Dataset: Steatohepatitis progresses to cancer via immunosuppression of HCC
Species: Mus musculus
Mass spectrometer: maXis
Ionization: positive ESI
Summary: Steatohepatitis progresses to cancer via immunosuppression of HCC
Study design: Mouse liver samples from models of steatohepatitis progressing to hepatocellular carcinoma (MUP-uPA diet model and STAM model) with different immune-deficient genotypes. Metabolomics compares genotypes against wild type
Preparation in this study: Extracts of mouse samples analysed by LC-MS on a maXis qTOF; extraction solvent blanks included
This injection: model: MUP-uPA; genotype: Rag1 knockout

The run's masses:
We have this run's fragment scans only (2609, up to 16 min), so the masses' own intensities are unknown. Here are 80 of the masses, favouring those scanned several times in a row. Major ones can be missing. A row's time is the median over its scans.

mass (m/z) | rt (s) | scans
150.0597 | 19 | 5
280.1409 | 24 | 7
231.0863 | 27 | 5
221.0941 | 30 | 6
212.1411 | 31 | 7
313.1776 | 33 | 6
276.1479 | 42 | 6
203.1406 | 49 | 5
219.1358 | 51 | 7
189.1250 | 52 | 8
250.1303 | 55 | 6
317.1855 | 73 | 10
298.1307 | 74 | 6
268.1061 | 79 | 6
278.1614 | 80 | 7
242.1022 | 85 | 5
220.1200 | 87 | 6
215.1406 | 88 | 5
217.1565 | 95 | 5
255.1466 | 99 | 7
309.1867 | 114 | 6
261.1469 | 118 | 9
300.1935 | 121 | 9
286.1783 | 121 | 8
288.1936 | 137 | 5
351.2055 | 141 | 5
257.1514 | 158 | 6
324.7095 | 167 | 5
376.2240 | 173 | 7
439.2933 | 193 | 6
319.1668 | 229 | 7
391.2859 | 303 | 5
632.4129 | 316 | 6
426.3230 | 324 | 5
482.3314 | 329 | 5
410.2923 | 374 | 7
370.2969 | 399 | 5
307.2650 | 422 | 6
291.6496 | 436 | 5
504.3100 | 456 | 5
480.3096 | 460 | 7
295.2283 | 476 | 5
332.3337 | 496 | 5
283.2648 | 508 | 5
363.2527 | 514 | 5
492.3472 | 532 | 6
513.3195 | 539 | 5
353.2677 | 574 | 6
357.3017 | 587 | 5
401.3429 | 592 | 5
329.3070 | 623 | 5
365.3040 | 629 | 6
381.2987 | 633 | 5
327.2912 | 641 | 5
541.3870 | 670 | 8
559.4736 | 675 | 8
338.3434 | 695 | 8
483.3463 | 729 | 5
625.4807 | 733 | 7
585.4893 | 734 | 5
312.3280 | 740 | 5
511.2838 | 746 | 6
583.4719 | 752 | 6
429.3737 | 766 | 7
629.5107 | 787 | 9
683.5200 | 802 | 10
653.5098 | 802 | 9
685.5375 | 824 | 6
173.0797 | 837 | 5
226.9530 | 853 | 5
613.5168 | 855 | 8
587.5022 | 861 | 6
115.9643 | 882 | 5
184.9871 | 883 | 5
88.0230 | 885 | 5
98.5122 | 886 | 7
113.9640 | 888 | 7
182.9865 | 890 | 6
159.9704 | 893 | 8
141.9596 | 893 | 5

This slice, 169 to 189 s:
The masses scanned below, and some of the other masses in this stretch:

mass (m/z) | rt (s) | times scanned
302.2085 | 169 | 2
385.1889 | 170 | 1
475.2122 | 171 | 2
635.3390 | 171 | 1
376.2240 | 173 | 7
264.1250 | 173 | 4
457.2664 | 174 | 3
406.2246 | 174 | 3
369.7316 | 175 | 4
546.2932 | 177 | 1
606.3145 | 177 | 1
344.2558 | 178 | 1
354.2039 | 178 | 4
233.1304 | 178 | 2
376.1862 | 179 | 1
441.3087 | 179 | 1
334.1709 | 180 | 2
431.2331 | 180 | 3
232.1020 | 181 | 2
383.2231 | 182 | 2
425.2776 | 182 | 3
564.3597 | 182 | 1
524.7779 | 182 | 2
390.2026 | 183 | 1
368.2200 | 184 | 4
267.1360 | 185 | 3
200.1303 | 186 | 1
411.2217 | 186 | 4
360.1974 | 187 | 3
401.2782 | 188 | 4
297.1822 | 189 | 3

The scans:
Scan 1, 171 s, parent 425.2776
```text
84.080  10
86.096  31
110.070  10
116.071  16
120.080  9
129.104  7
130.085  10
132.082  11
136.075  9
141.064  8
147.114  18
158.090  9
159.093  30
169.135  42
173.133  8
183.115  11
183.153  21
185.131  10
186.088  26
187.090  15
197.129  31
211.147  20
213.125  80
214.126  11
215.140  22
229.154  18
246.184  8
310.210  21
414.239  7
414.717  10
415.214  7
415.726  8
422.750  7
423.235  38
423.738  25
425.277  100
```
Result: Best ion formula, uncertain: C21H37N4O5+. This scan alone may not settle the call.
Assigned peaks: 84.080 = C5H10N+; 86.096 = C5H12N+; 110.070 = C5H8N3+; 116.071 = C5H10NO2+; 120.080 = C8H10N+; 129.104 = C6H13N2O+; 132.082 = C9H10N+; 147.114 = C6H15N2O2+; 159.093 = C10H11N2+; 169.135 = C9H17N2O+; 173.133 = C13H17+; 183.115 = C9H15N2O2+; 186.088 = C7H12N3O3+; 197.129 = C10H17N2O2+; 211.147 = C11H19N2O2+; 213.125 = C10H17N2O3+; 215.140 = C10H19N2O3+; 229.154 = C11H21N2O3+; 246.184 = C11H24N3O3+; 425.277 = precursor

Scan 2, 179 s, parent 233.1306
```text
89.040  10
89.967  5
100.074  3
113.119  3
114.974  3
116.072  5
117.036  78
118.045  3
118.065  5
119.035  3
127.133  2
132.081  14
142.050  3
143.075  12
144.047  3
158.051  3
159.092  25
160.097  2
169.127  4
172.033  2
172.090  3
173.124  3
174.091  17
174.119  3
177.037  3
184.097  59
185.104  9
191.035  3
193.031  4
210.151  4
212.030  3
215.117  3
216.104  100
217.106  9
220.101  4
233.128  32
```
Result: [M+H]+ of C13H16N2O2; best candidate, uncertain: Tryptophan ethyl ester, CCOC(=O)C(N)Cc1c[nH]c2ccccc12. Likely class: Carboxylic acids and derivatives.
Assigned peaks: 89.040 = C7H5+; 116.072 = C5H10NO2+; 118.065 = C8H8N+; 132.081 = C9H10N+; 159.092 = C10H11N2+ (C3H6O2 lost); 174.091 = C11H12NO+ (C2H5NO lost); 216.104 = C13H14NO2+ (NH3 lost); 233.128 = precursor
Structure candidates for C13H16N2O2 [M+H]+, most likely first: Tryptophan ethyl ester, CCOC(=O)C(N)Cc1c[nH]c2ccccc12: 0.64; other: 0.36

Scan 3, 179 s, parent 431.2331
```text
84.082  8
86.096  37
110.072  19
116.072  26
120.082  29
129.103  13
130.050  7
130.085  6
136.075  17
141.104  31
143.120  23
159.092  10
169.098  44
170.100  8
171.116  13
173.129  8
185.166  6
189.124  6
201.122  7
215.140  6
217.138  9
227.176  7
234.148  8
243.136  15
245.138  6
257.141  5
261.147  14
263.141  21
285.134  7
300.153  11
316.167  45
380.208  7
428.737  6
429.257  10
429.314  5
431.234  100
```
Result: Best ion formula, uncertain: C22H31N4O5+. This scan alone may not settle the call.
Assigned peaks: 84.082 = C5H10N+; 86.096 = C5H12N+; 110.072 = C5H8N3+; 116.072 = C5H10NO2+; 120.082 = C8H10N+; 129.103 = C6H13N2O+; 130.050 = C5H8NO3+; 141.104 = C7H13N2O+; 143.120 = C7H15N2O+; 159.092 = C10H11N2+; 169.098 = C8H13N2O2+; 171.116 = C13H15+; 173.129 = C8H17N2O2+; 185.166 = C10H21N2O+; 189.124 = C8H17N2O3+; 201.122 = C9H17N2O3+; 215.140 = C10H19N2O3+; 227.176 = C12H23N2O2+; 243.136 = C11H19N2O4+; 263.141 = C14H19N2O3+; 285.134 = C15H17N4O2+; 300.153 = C20H18N3+; 316.167 = C17H22N3O3+; 431.234 = precursor

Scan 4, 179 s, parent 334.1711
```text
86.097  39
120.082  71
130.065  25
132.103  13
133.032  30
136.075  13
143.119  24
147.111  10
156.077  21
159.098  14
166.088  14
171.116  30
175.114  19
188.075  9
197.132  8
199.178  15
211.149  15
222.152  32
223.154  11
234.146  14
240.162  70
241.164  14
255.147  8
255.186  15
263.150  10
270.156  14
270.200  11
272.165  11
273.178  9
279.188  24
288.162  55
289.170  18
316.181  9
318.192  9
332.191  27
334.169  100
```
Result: Likely formula C15H27NO5S ([M+H]+, ion C15H28NO5S+). Likely class: Carboxylic acids and derivatives. This scan alone may not settle the call.
Assigned peaks: 86.097 = C5H12N+; 120.082 = C8H10N+; 130.065 = C9H8N+; 132.103 = C6H14NO2+; 133.032 = C5H9O2S+; 136.075 = C8H10NO+; 166.088 = C9H12NO2+; 171.116 = C13H15+; 175.114 = C12H15O+; 188.075 = C8H14NO2S+; 240.162 = C13H22NO3+ (C2H6O2S lost); 270.156 = C14H24NO2S+ (CH2O2 + H2O lost); 288.162 = C14H26NO3S+ (CH2O2 lost); 334.169 = precursor
Structure candidates for C15H27NO5S [M+H]+, most likely first: CSCCC(NC(=O)CCCCCCCCC(=O)O)C(=O)O (in silico): 0.13; other: 0.87

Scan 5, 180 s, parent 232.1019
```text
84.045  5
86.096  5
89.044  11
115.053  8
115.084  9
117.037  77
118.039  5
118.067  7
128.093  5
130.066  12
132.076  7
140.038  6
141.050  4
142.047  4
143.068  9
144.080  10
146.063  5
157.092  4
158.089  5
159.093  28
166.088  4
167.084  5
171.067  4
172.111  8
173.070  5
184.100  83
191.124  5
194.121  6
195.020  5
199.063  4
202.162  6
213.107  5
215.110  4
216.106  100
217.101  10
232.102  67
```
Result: Ion formula C10H18NO3S+; adduct and structure open. This scan alone may not settle the call.

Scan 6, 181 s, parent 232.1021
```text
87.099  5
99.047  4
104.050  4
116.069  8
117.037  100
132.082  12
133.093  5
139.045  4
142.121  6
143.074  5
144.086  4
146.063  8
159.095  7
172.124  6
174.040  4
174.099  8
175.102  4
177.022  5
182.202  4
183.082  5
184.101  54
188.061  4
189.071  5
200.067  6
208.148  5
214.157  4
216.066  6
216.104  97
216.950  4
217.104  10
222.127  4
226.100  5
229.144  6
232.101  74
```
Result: Ion formula C10H18NO3S+; adduct and structure open. This scan alone may not settle the call.

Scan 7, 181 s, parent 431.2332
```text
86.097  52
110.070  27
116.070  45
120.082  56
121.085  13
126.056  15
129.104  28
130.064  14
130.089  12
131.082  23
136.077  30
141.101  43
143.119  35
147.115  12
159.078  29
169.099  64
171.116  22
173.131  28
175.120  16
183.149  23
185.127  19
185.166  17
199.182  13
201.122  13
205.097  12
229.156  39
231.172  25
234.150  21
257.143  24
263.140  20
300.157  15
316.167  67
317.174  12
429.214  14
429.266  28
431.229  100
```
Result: Best ion formula, uncertain: C22H31N4O5+. This scan alone may not settle the call.
Assigned peaks: 86.097 = C5H12N+; 110.070 = C5H8N3+; 120.082 = C8H10N+; 126.056 = C6H8NO2+; 129.104 = C6H13N2O+; 131.082 = C5H11N2O2+; 136.077 = C8H10NO+; 141.101 = C7H13N2O+; 143.119 = C7H15N2O+; 147.115 = C6H15N2O2+; 159.078 = C6H11N2O3+; 169.099 = C8H13N2O2+; 171.116 = C13H15+; 173.131 = C8H17N2O2+; 175.120 = C6H15N4O2+; 183.149 = C10H19N2O+; 185.166 = C10H21N2O+; 199.182 = C11H23N2O+; 229.156 = C11H21N2O3+; 231.172 = C11H23N2O3+; 234.150 = C14H20NO2+; 257.143 = C14H17N4O+; 263.140 = C14H19N2O3+; 300.157 = C13H22N3O5+; 316.167 = C17H22N3O3+; 431.229 = precursor

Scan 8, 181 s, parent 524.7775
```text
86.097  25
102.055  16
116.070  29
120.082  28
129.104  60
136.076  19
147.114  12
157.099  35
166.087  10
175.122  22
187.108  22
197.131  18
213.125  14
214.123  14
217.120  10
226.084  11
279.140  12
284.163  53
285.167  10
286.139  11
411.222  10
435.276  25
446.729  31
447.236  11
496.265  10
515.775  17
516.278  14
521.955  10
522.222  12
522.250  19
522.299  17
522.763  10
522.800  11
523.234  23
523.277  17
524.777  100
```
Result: Precursor loses C6H6 to 446.729. Small ions: 116.070 C5H10NO2+, 102.055 C4H8NO2+, 86.097 C5H12N+.

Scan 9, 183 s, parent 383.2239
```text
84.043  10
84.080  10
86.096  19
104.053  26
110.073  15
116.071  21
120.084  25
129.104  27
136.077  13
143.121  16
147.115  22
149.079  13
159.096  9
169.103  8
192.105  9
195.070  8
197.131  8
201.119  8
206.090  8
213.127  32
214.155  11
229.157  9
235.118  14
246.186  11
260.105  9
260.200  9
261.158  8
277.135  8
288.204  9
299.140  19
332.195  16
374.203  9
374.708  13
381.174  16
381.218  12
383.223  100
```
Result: Small ions: 116.071 C5H10NO2+, 86.096 C5H12N+, 84.080 C5H10N+.

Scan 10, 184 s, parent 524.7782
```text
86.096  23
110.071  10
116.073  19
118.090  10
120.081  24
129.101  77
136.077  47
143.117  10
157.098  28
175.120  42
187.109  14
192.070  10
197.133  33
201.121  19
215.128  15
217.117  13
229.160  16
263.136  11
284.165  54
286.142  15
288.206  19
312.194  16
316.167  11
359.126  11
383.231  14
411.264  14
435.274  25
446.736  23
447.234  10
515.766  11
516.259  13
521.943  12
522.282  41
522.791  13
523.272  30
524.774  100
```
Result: Precursor loses C6H6 to 446.736. Small ions: 116.073 C5H10NO2+, 86.096 C5H12N+.

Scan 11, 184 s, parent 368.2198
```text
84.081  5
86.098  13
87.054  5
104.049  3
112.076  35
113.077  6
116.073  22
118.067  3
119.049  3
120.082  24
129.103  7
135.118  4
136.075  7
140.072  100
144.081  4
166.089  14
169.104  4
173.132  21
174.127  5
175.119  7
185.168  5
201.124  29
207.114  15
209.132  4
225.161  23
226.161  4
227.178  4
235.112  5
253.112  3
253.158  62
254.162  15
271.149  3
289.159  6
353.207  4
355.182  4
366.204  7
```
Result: Likely formula C18H29N3O5 ([M+H]+, ion C18H30N3O5+). Likely class: Polypeptides.
Assigned peaks: 84.081 = C5H10N+; 86.098 = C5H12N+; 87.054 = C3H7N2O+; 112.076 = C6H10NO+; 116.073 = C5H10NO2+; 120.082 = C8H10N+; 129.103 = C6H13N2O+; 136.075 = C8H10NO+; 140.072 = C7H10NO2+; 166.089 = C9H12NO2+; 173.132 = C13H17+; 185.168 = C10H21N2O+; 201.124 = C9H17N2O3+; 207.114 = C11H15N2O2+; 225.161 = C12H21N2O2+; 227.178 = C12H23N2O2+; 289.159 = C16H21N2O3+
Structure candidates for C18H29N3O5 [M+H]+, most likely first: CCC(C)C(NC(=O)C1CCCN1C(C)=O)C(=O)N1CCCC1C(=O)O (in silico): 0.09; CC(=O)N1CCCC1C(=O)NC(CC(C)C)C(=O)N1CCCC1C(=O)O (in silico): 0.08; other: 0.83

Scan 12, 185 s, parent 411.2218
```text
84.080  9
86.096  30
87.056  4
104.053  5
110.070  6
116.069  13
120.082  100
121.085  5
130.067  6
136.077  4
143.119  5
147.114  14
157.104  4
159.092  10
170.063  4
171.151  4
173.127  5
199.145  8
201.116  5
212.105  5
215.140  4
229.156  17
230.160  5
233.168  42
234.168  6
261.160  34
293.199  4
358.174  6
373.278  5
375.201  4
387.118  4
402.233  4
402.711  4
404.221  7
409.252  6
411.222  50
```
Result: Small ions: 116.069 C5H10NO2+, 86.096 C5H12N+, 84.080 C5H10N+.

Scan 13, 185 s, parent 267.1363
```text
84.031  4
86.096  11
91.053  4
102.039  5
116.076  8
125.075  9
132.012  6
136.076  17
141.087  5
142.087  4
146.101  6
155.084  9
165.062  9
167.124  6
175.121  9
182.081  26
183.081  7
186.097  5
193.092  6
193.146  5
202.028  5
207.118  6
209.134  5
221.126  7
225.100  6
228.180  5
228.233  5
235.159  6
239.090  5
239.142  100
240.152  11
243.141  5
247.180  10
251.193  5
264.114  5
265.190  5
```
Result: Precursor loses CO to 239.142. Small ions: 86.096 C5H12N+.

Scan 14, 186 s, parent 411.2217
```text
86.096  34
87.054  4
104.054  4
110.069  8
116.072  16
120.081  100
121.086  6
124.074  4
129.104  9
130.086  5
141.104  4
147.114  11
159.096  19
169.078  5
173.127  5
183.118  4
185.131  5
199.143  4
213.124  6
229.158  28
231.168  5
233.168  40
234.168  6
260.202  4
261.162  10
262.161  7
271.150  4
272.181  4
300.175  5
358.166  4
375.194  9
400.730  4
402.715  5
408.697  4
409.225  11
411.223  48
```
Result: Small ions: 116.072 C5H10NO2+, 86.096 C5H12N+.

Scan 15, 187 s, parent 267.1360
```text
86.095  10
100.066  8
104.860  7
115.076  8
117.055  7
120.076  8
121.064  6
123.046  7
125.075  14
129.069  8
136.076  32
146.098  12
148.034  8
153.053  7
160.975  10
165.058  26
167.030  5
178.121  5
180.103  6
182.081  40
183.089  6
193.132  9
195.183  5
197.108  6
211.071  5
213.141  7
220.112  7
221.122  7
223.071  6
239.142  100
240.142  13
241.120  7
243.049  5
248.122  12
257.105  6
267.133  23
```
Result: Precursor loses CO to 239.142. Small ions: 117.055 C5H9O3+, 86.095 C5H12N+. Candidate ion formulas, none certain: C13H19N2O4+ 0.12.

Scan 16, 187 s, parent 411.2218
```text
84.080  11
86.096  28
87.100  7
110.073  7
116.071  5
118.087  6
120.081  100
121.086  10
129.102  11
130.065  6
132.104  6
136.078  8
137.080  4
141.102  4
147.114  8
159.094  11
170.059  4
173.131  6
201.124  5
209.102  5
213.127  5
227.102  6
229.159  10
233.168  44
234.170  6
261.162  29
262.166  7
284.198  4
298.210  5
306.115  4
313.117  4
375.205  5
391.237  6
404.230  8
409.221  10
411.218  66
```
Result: Small ions: 118.087 C5H12NO2+, 116.071 C5H10NO2+, 86.096 C5H12N+, 84.080 C5H10N+.

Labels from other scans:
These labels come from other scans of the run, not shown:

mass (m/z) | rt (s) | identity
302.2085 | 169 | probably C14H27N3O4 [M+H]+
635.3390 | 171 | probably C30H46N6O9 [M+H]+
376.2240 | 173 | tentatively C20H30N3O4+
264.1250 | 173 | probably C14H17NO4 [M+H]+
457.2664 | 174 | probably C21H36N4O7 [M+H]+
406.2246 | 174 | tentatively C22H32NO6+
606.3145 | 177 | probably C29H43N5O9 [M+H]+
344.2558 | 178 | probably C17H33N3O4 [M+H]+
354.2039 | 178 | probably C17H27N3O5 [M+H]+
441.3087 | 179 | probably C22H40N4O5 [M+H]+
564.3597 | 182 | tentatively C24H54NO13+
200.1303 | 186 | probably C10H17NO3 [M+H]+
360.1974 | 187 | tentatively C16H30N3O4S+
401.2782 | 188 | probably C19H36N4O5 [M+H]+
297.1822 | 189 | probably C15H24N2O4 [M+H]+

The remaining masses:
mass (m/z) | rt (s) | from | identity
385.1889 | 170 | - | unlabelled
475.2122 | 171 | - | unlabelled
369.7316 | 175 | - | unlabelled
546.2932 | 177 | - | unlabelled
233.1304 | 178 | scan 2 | tentatively Tryptophan ethyl ester, C13H16N2O2 [M+H]+
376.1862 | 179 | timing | probably [M+Na]+ of the molecule that gives 354.2039 (C17H27N3O5)
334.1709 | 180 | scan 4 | probably C15H27NO5S [M+H]+
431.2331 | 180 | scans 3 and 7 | tentatively C22H31N4O5+
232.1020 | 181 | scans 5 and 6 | probably C10H18NO3S+
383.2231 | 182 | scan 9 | unlabelled
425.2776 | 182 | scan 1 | tentatively C21H37N4O5+
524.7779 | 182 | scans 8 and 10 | unlabelled
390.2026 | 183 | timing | probably [M+Na]+ of the molecule that gives 368.2200 (C18H29N3O5)
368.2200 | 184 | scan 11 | probably C18H29N3O5 [M+H]+
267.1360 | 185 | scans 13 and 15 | unlabelled
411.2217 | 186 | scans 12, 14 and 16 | unlabelled

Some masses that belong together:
- At 178 s, 2 masses probably come from one molecule, C17H27N3O5: 354.2039 [M+H]+ and 376.1862 [M+Na]+.
- At 184 s, 2 masses probably come from one molecule, C18H29N3O5: 368.2200 [M+H]+ and 390.2026 [M+Na]+.